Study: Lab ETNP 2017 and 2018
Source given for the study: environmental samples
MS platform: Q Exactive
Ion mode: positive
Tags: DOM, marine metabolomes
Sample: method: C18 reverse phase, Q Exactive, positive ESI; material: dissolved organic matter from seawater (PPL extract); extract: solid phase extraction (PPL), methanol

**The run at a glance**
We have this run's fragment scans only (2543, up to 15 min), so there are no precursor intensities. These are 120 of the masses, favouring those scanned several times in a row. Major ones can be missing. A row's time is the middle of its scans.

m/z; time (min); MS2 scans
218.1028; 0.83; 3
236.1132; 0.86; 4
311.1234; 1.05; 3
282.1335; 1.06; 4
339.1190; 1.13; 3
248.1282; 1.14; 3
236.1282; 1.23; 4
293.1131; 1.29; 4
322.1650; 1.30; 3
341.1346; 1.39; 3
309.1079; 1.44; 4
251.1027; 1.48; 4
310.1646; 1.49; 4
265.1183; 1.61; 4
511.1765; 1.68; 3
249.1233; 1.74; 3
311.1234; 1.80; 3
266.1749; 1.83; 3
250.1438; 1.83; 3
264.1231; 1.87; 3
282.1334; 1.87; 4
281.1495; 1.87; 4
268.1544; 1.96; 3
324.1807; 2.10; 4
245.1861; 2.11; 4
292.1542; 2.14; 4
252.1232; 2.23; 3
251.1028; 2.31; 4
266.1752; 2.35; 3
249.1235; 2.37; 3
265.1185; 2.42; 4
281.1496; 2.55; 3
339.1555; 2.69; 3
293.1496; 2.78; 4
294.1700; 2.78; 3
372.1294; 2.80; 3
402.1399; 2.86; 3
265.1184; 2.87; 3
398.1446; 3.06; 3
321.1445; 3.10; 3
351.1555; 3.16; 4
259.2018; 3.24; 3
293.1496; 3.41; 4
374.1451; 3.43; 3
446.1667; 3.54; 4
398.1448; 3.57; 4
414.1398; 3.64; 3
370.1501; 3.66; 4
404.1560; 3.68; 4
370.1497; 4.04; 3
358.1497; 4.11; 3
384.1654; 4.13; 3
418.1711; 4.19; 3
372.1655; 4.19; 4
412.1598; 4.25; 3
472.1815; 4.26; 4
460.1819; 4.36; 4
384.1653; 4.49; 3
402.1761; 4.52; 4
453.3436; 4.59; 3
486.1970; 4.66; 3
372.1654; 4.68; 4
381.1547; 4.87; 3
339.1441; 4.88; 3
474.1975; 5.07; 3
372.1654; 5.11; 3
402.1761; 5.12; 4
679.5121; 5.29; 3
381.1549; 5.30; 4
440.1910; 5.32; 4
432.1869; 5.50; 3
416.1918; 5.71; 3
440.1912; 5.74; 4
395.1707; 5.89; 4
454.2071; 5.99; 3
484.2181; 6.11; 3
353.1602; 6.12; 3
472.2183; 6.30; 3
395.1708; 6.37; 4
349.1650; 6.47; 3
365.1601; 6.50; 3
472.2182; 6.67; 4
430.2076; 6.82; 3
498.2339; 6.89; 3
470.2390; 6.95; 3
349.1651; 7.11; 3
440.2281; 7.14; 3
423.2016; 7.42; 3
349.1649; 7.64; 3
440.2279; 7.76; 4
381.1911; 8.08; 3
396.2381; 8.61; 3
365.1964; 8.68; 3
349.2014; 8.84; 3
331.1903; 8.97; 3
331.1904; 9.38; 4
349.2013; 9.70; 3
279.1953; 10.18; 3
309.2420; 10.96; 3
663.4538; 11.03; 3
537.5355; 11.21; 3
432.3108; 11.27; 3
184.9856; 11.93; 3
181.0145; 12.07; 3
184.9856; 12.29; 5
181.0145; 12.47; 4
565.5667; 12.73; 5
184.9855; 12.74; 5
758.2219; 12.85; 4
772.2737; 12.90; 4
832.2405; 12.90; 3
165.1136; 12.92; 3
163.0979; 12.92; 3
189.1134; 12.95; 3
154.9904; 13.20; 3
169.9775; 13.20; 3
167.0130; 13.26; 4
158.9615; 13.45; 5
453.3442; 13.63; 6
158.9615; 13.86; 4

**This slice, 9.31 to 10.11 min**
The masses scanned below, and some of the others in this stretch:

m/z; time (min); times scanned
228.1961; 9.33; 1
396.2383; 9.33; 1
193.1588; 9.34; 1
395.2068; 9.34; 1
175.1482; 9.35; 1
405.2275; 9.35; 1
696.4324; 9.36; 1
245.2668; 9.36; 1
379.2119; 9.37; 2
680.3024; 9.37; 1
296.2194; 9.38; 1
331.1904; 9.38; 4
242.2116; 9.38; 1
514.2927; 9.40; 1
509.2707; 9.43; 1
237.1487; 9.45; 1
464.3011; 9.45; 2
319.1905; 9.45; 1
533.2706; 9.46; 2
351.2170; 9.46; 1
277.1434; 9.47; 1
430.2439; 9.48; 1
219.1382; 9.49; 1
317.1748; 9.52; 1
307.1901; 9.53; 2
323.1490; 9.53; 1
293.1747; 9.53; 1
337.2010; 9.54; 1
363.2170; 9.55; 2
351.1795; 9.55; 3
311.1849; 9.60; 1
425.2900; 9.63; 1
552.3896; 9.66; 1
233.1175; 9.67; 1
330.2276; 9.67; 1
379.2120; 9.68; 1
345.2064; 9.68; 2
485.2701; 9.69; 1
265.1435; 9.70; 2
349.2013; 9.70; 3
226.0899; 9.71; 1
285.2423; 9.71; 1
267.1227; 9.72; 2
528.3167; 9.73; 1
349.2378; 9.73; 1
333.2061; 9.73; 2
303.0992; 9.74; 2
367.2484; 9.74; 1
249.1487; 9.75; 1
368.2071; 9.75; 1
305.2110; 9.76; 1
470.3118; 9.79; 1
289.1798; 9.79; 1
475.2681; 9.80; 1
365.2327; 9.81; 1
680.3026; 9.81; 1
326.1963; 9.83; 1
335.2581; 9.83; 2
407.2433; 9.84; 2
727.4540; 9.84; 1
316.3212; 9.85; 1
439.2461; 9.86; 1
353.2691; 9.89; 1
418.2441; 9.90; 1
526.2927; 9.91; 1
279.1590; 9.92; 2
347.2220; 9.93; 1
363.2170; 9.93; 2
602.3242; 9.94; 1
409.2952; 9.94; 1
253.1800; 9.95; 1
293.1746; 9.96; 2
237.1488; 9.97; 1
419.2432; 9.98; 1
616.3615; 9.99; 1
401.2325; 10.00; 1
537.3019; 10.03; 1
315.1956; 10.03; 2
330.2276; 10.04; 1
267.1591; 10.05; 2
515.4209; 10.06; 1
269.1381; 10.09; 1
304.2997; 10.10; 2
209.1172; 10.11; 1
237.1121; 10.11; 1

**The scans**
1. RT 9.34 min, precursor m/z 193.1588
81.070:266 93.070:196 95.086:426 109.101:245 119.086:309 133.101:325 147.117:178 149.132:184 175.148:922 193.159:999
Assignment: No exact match. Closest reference: FA 14:1 ([M+H-H2O]+ 209.1900), shifted by -16.0313 (-CH4). That gives C13H21O+. The formula is firmer than the structure.
Assigned peaks: 81.070 = C6H9+ | 93.070 = C7H9+ | 95.086 = C7H11+ | 109.101 = C8H13+ | 119.086 = C9H11+ | 133.101 = C10H13+ | 147.117 = C11H15+ | 149.132 = C11H17+ | 175.148 = C13H19+ | 193.159 = precursor

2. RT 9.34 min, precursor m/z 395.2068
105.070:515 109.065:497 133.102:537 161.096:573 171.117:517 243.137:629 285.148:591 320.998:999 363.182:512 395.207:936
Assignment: Likely formula C21H30O7 ([M+H]+, ion C21H31O7+). (p = 0.80).
Assigned peaks: 105.070 = C8H9+ | 109.065 = C7H9O+ | 133.102 = C10H13+ | 161.096 = C11H13O+ | 171.117 = C13H15+ | 243.137 = C16H19O2+ | 285.148 = C18H21O3+ | 395.207 = precursor

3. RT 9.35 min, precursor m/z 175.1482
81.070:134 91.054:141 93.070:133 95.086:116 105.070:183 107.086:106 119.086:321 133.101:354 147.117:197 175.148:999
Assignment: Ion formula C13H19+; adduct and structure open. May be an in-source fragment. (p = 1.00).
Assigned peaks: 81.070 = C6H9+ | 91.054 = C7H7+ | 93.070 = C7H9+ | 95.086 = C7H11+ | 105.070 = C8H9+ | 107.086 = C8H11+ | 119.086 = C9H11+ | 133.101 = C10H13+ | 147.117 = C11H15+ | 175.148 = precursor

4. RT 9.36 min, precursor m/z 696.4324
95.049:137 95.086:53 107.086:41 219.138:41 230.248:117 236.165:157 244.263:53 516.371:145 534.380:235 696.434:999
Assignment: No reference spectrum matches. No formula scored well. Neutral losses: C6H10O5 to 534.380. By mass alone: 107.086 C8H11+, 95.086 C7H11+, 95.049 C6H7O+.

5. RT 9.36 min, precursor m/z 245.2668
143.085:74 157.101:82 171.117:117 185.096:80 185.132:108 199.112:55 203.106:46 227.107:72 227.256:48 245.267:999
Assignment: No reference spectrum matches. No formula scored well. Neutral losses: H2O to 227.256.

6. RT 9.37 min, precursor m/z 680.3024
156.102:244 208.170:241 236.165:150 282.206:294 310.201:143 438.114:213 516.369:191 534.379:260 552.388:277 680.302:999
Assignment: Formula only (level 4): C30H47BrFN9O3, [M+H]+.
Assigned peaks: 156.102 = C8H14NO2+ | 310.201 = C10H25FN7O3+ | 438.114 = C18H25BrN5O3+ | 552.388 = C30H48N8O2+• | 680.302 = precursor

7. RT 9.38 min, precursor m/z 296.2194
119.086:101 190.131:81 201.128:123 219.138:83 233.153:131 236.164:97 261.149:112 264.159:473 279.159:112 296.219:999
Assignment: Best ion formula, uncertain: C15H31NNaO3+. This ion alone may not settle the call.

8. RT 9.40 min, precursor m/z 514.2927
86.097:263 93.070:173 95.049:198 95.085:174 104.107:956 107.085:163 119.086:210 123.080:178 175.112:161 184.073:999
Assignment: Fragments are those of a lysophosphatidylcholine. Mass fits LPC 18:5, C26H44NO7P, as [M+H]+. Double-bond position and branching are not determined.
Assigned peaks: 86.097 = C5H12N+ | 93.070 = C7H9+ | 95.049 = C6H7O+ | 95.085 = C7H11+ | 104.107 = C5H14NO+ | 107.085 = C8H11+ | 119.086 = C9H11+ | 123.080 = C8H11O+ | 175.112 = C12H15O+ | 184.073 = C5H15NO4P+

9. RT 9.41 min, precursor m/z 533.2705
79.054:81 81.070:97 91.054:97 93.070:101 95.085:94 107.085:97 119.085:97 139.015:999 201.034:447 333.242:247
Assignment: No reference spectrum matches. No formula scored well. By mass alone: 119.085 C9H11+, 107.085 C8H11+, 95.085 C7H11+, 93.070 C7H9+, 91.054 C7H7+, 81.070 C6H9+, 79.054 C6H7+.

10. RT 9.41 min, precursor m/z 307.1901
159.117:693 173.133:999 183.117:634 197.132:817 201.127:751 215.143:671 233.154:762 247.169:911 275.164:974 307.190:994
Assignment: Ion formula C18H27O4+; adduct and structure open. (p = 0.97).
Assigned peaks: 159.117 = C12H15+ | 173.133 = C13H17+ | 197.132 = C15H17+ | 201.127 = C14H17O+ | 215.143 = C15H19O+ | 233.154 = C15H21O2+ | 247.169 = C16H23O2+ | 275.164 = C17H23O3+ | 307.190 = precursor

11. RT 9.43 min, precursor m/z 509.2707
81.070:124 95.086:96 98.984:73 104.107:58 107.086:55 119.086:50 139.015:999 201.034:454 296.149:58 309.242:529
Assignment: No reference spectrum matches. No formula scored well. By mass alone: 119.086 C9H11+, 107.086 C8H11+, 104.107 C5H14NO+, 95.086 C7H11+, 81.070 C6H9+.

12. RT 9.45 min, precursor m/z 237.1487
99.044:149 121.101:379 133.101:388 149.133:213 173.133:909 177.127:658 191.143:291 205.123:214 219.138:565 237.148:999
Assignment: Likely formula C14H20O3 ([M+H]+, ion C14H21O3+). (p = 0.92).
Assigned peaks: 99.044 = C5H7O2+ | 121.101 = C9H13+ | 133.101 = C10H13+ | 149.133 = C11H17+ | 173.133 = C13H17+ | 177.127 = C12H17O+ | 191.143 = C13H19O+ | 205.123 = C13H17O2+ | 219.138 = C14H19O2+ | 237.148 = precursor

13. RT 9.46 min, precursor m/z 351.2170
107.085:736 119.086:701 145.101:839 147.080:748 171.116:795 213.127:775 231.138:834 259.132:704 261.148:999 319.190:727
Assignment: Likely formula C20H30O5 ([M+H]+, ion C20H31O5+). (p = 0.84).
Assigned peaks: 107.085 = C8H11+ | 119.086 = C9H11+ | 145.101 = C11H13+ | 147.080 = C10H11O+ | 171.116 = C13H15+ | 231.138 = C15H19O2+ | 261.148 = C16H21O3+ | 319.190 = C19H27O4+

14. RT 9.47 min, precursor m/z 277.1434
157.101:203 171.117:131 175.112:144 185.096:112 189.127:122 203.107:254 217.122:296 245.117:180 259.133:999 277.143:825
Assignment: Ion formula C16H21O4+; adduct and structure open. (p = 1.00).
Assigned peaks: 157.101 = C12H13+ | 171.117 = C13H15+ | 175.112 = C12H15O+ | 185.096 = C13H13O+ | 189.127 = C13H17O+ | 203.107 = C13H15O2+ | 217.122 = C14H17O2+ | 245.117 = C15H17O3+ | 259.133 = C16H19O3+ | 277.143 = precursor

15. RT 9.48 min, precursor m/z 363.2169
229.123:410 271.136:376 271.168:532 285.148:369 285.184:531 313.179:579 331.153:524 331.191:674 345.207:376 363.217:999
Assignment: Likely formula C21H30O5 ([M+H]+, ion C21H31O5+). (p = 0.71).
Assigned peaks: 229.123 = C15H17O2+ | 271.168 = C18H23O2+ | 285.148 = C18H21O3+ | 285.184 = C19H25O2+ | 313.179 = C20H25O3+ | 331.191 = C20H27O4+ | 345.207 = C21H29O4+ | 363.217 = precursor

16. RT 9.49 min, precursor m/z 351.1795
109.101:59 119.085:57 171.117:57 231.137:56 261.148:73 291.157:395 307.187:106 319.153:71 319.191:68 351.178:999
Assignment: Likely formula C17H28O6 ([M+Na]+, ion C17H28NaO6+). (p = 0.86).
Assigned peaks: 109.101 = C8H13+ | 119.085 = C9H11+ | 171.117 = C13H15+ | 231.137 = C15H19O2+ | 261.148 = C16H21O3+ | 291.157 = C15H24NaO4+ | 307.187 = C16H28NaO4+ | 351.178 = precursor

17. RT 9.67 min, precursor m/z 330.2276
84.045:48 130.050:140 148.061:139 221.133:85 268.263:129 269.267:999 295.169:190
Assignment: Ion formula C17H32NO5+; adduct and structure open. Some main peaks are unassigned, so the spectrum may be mixed.

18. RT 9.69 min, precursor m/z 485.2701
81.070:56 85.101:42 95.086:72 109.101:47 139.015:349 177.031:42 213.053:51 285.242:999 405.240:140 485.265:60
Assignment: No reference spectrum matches. No formula scored well. By mass alone: 95.086 C7H11+, 81.070 C6H9+.

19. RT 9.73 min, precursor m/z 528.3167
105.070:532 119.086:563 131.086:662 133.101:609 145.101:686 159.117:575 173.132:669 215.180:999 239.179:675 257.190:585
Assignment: Best ion formula, uncertain: C27H46NO9+. (p = 0.60).
Assigned peaks: 105.070 = C8H9+ | 119.086 = C9H11+ | 131.086 = C10H11+ | 133.101 = C10H13+ | 145.101 = C11H13+ | 159.117 = C12H15+ | 173.132 = C13H17+ | 215.180 = C16H23+ | 239.179 = C18H23+ | 257.190 = C18H25O+

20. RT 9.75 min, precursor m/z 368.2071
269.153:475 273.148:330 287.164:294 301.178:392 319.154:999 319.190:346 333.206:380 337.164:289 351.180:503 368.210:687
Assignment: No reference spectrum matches. Formula candidates: C19H30NO6+ 0.87. If right, neutral C19H26O6, [M+NH4]+. Under C19H30NO6+: peaks explained: 351.180 C19H27O6+, 337.164 C18H25O6+, 319.154 C18H23O5+, 287.164 C18H23O3+, 273.148 C17H21O3+, 269.153 C18H21O2+. Neutral losses: NH3 to 351.180, CH5N to 337.164.

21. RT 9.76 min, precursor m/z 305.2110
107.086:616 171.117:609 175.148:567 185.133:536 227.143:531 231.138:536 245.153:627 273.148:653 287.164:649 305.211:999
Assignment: Ion formula C19H29O3+; adduct and structure open. (p = 1.00).
Assigned peaks: 107.086 = C8H11+ | 171.117 = C13H15+ | 175.148 = C13H19+ | 185.133 = C14H17+ | 227.143 = C16H19O+ | 231.138 = C15H19O2+ | 245.153 = C16H21O2+ | 305.211 = precursor

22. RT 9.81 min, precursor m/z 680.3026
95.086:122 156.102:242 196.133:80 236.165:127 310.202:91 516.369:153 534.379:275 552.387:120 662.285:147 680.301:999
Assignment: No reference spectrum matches. No formula scored well. By mass alone: 156.102 C8H14NO2+, 95.086 C7H11+.

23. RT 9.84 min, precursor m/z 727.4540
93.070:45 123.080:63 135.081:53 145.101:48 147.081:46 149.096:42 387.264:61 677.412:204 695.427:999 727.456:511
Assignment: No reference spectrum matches. No formula scored well. Neutral losses: CH4O to 695.427. By mass alone: 135.081 C9H11O+, 123.080 C8H11O+.

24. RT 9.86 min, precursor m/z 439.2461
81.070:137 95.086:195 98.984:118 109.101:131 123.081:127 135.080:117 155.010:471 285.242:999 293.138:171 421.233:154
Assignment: Tentatively the lipid LPG 14:0 (C20H41O9P, [M+H-H2O]+). (p = 0.70).
Assigned peaks: 81.070 = C6H9+ | 95.086 = C7H11+ | 98.984 = H4O4P+ | 109.101 = C8H13+ | 123.081 = C8H11O+ | 135.080 = C9H11O+ | 155.010 = C3H8O5P+ | 285.242 = C17H33O3+

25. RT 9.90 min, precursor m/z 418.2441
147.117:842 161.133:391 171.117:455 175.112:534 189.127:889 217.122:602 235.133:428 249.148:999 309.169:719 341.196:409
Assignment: Likely formula C20H32O8 ([M+NH4]+, ion C20H36NO8+). This scan alone may not settle the call. (p = 0.86).
Assigned peaks: 147.117 = C11H15+ | 161.133 = C12H17+ | 171.117 = C13H15+ | 175.112 = C12H15O+ | 189.127 = C13H17O+ | 217.122 = C14H17O2+ | 309.169 = C17H25O5+ | 341.196 = C18H29O6+
Chance of each structure for C20H32O8 [M+NH4]+: (AA-BD)2 cylic, O=C1CCCCC(=O)OCCCCOC(=O)CCCCC(=O)OCCCCO1, p=23% | not listed, p=77%

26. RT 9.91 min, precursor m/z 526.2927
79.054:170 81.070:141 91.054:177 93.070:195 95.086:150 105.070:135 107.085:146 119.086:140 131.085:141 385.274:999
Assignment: [M+H]+ of LPE 22:6, C27H44NO7P (rule-based lipid annotation).
Assigned peaks: 79.054 = C6H7+ | 81.070 = C6H9+ | 91.054 = C7H7+ | 93.070 = C7H9+ | 95.086 = C7H11+ | 105.070 = C8H9+ | 107.085 = C8H11+ | 119.086 = C9H11+ | 131.085 = C10H11+ | 385.274 = C25H37O3+

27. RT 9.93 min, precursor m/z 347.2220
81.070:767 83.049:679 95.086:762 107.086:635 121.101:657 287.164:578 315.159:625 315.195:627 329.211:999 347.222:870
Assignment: Ion formula C21H31O4+; adduct and structure open. (p = 1.00).
Assigned peaks: 81.070 = C6H9+ | 83.049 = C5H7O+ | 95.086 = C7H11+ | 107.086 = C8H11+ | 121.101 = C9H13+ | 287.164 = C18H23O3+ | 315.195 = C20H27O3+ | 329.211 = C21H29O3+ | 347.222 = precursor

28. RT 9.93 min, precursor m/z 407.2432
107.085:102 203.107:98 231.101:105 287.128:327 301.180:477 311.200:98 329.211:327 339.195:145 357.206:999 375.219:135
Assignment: Likely formula C23H34O6 ([M+H]+, ion C23H35O6+). (p = 0.90).
Assigned peaks: 107.085 = C8H11+ | 203.107 = C13H15O2+ | 231.101 = C14H15O3+ | 301.180 = C19H25O3+ | 311.200 = C21H27O2+ | 329.211 = C21H29O3+ | 339.195 = C22H27O3+ | 357.206 = C22H29O4+

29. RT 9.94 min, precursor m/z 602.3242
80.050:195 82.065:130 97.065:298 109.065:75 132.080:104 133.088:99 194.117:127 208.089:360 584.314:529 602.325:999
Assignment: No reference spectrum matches. Formula candidates: C33H49NO7P+ 0.80; C35H44N3O6+ 0.09. If right, neutral C33H48NO7P, [M+H]+. Under C33H49NO7P+: assigned ions: 584.314 C33H47NO6P+, 194.117 C11H16NO2+, 132.080 C9H10N+, 109.065 C7H9O+, 97.065 C6H9O+, 82.065 C5H8N+, 80.050 C5H6N+. Neutral losses: H2O to 584.314.

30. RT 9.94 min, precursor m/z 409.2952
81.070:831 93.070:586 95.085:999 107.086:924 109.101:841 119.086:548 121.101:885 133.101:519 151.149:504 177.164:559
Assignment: Likely formula C24H40O5 ([M+H]+, ion C24H41O5+). (p = 0.84).
Assigned peaks: 81.070 = C6H9+ | 93.070 = C7H9+ | 95.085 = C7H11+ | 107.086 = C8H11+ | 109.101 = C8H13+ | 119.086 = C9H11+ | 121.101 = C9H13+ | 133.101 = C10H13+ | 151.149 = C11H19+ | 177.164 = C13H21+

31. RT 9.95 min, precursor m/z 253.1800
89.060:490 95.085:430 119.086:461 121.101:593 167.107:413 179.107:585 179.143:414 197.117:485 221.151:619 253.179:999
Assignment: Likely formula C15H24O3 ([M+H]+, ion C15H25O3+). (p = 0.86).
Assigned peaks: 95.085 = C7H11+ | 119.086 = C9H11+ | 121.101 = C9H13+ | 167.107 = C10H15O2+ | 179.107 = C11H15O2+ | 179.143 = C12H19O+ | 197.117 = C11H17O3+ | 253.179 = precursor

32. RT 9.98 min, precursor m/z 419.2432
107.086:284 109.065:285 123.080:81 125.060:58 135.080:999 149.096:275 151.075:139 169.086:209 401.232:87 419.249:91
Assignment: Ion formula C24H35O6+; adduct and structure open. (p = 1.00).
Assigned peaks: 107.086 = C8H11+ | 109.065 = C7H9O+ | 123.080 = C8H11O+ | 125.060 = C7H9O2+ | 135.080 = C9H11O+ | 149.096 = C10H13O+ | 151.075 = C9H11O2+ | 169.086 = C9H13O3+ | 401.232 = C24H33O5+

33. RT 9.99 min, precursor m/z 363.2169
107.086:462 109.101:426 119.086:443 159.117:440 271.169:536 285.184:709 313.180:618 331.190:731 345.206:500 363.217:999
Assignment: Likely formula C21H30O5 ([M+H]+, ion C21H31O5+). (p = 0.71).
Assigned peaks: 107.086 = C8H11+ | 109.101 = C8H13+ | 119.086 = C9H11+ | 159.117 = C12H15+ | 271.169 = C18H23O2+ | 285.184 = C19H25O2+ | 313.180 = C20H25O3+ | 331.190 = C20H27O4+ | 345.206 = C21H29O4+ | 363.217 = precursor

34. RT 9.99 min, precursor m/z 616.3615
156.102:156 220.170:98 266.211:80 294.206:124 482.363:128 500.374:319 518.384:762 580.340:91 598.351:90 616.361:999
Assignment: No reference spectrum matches. Formula candidates: C33H55KNO7+ 0.29. Neutral losses: H2O to 598.351, 2 H2O to 580.340, H3PO4 to 518.384. By mass alone: 156.102 C8H14NO2+.

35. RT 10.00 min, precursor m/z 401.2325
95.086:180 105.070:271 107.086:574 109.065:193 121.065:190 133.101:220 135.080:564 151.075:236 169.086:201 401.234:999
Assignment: Ion formula C24H33O5+; adduct and structure open. (p = 1.00).
Assigned peaks: 95.086 = C7H11+ | 105.070 = C8H9+ | 107.086 = C8H11+ | 109.065 = C7H9O+ | 121.065 = C8H9O+ | 133.101 = C10H13+ | 135.080 = C9H11O+ | 151.075 = C9H11O2+ | 169.086 = C9H13O3+ | 401.234 = precursor

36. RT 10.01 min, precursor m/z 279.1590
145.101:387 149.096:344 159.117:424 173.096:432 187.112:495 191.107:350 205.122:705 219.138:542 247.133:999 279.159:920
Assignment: Ion formula C16H23O4+; adduct and structure open. (p = 1.00).
Assigned peaks: 145.101 = C11H13+ | 149.096 = C10H13O+ | 159.117 = C12H15+ | 173.096 = C12H13O+ | 187.112 = C13H15O+ | 191.107 = C12H15O2+ | 205.122 = C13H17O2+ | 219.138 = C14H19O2+ | 247.133 = C15H19O3+ | 279.159 = precursor

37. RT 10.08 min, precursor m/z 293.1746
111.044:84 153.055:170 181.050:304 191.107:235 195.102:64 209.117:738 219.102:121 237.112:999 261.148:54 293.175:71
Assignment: Likely formula C17H24O4 ([M+H]+, ion C17H25O4+). (p = 0.82).
Assigned peaks: 111.044 = C6H7O2+ | 153.055 = C8H9O3+ | 181.050 = C9H9O4+ | 191.107 = C12H15O2+ | 195.102 = C11H15O3+ | 209.117 = C12H17O3+ | 219.102 = C13H15O3+ | 237.112 = C13H17O4+ | 261.148 = C16H21O3+ | 293.175 = precursor

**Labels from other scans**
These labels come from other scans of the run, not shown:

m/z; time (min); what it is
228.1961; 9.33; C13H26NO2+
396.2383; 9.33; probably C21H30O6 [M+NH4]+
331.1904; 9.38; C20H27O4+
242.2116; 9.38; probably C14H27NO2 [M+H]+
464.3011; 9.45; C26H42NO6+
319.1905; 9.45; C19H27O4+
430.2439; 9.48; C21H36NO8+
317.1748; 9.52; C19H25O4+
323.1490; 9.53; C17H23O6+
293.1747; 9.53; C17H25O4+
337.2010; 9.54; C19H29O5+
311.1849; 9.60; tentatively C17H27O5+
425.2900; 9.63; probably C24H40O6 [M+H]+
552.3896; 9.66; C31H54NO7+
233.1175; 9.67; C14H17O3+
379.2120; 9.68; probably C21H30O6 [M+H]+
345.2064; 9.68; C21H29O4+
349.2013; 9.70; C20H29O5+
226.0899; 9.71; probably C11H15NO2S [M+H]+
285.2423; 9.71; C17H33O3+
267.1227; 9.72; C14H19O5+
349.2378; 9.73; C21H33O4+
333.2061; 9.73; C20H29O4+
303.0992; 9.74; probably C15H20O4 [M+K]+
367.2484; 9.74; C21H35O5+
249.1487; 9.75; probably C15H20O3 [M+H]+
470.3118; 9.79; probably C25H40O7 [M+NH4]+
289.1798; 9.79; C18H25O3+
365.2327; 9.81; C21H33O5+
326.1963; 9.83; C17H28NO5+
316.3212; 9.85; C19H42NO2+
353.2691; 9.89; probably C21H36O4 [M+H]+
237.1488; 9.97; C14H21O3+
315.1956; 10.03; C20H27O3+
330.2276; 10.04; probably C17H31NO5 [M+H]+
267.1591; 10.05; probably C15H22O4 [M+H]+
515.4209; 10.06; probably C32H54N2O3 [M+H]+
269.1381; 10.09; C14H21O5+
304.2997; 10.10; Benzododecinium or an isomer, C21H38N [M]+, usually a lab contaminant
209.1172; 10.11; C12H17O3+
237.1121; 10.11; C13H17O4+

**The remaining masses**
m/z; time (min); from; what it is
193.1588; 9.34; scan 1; C13H21O+
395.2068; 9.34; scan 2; probably C21H30O7 [M+H]+
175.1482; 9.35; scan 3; C13H19+
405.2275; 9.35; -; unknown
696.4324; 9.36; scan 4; unknown
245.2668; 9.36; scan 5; unknown
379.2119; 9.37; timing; probably [M+H]+ of the molecule that gives 396.2383 (C21H30O6)
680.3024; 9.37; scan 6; probably C30H47BrFN9O3 [M+H]+
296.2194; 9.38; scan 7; tentatively C15H31NNaO3+
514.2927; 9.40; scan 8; LPC 18:5, C26H44NO7P [M+H]+
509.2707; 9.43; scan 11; unknown
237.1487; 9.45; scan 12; probably C14H20O3 [M+H]+
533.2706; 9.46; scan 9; unknown
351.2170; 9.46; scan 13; probably C20H30O5 [M+H]+
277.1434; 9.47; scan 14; C16H21O4+
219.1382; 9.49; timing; probably [M+H-H2O]+ of the molecule that gives 237.1487 (C14H20O3)
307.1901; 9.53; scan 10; C18H27O4+
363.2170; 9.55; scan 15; probably C21H30O5 [M+H]+
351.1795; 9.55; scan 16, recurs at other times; probably C17H28O6 [M+Na]+ (perhaps background, or a peak's tail)
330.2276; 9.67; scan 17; probably C17H32NO5+ (the spectrum may be mixed)
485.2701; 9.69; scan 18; unknown
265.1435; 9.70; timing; probably [M+H]+ of the molecule that gives 303.0992 (C15H20O4)
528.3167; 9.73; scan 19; tentatively C27H46NO9+
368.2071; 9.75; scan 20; unknown
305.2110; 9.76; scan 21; C19H29O3+
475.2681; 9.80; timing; probably [M+Na]+ of the molecule that gives 470.3118 (C25H40O7)
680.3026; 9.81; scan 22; unknown
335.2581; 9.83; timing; probably [M+H-H2O]+ of the molecule that gives 353.2691 (C21H36O4)
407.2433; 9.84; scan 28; probably C23H34O6 [M+H]+
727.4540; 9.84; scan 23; unknown
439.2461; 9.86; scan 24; tentatively LPG 14:0, C20H41O9P [M+H-H2O]+
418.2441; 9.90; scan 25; probably C20H32O8 [M+NH4]+
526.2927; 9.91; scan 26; LPE 22:6, C27H44NO7P [M+H]+
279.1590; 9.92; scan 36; C16H23O4+
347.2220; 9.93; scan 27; C21H31O4+
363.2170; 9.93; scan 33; probably C21H30O5 [M+H]+
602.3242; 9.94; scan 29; unknown
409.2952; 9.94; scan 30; probably C24H40O5 [M+H]+
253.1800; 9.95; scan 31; probably C15H24O3 [M+H]+
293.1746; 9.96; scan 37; probably C17H24O4 [M+H]+
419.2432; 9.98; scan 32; C24H35O6+
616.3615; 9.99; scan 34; unknown
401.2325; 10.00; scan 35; C24H33O5+
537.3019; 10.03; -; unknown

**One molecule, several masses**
- At 9.33 min, 2 masses probably come from one molecule, C21H30O6: 396.2383 [M+NH4]+ and 379.2119 [M+H]+.
- At 9.45 min, 2 masses probably come from one molecule, C14H20O3: 237.1487 [M+H]+ and 219.1382 [M+H-H2O]+.
- At 9.74 min, 2 masses probably come from one molecule, C15H20O4: 303.0992 [M+K]+ and 265.1435 [M+H]+.
- At 9.79 min, 2 masses probably come from one molecule, C25H40O7: 470.3118 [M+NH4]+ and 475.2681 [M+Na]+.
- At 9.89 min, 2 masses probably come from one molecule, C21H36O4: 353.2691 [M+H]+ and 335.2581 [M+H-H2O]+.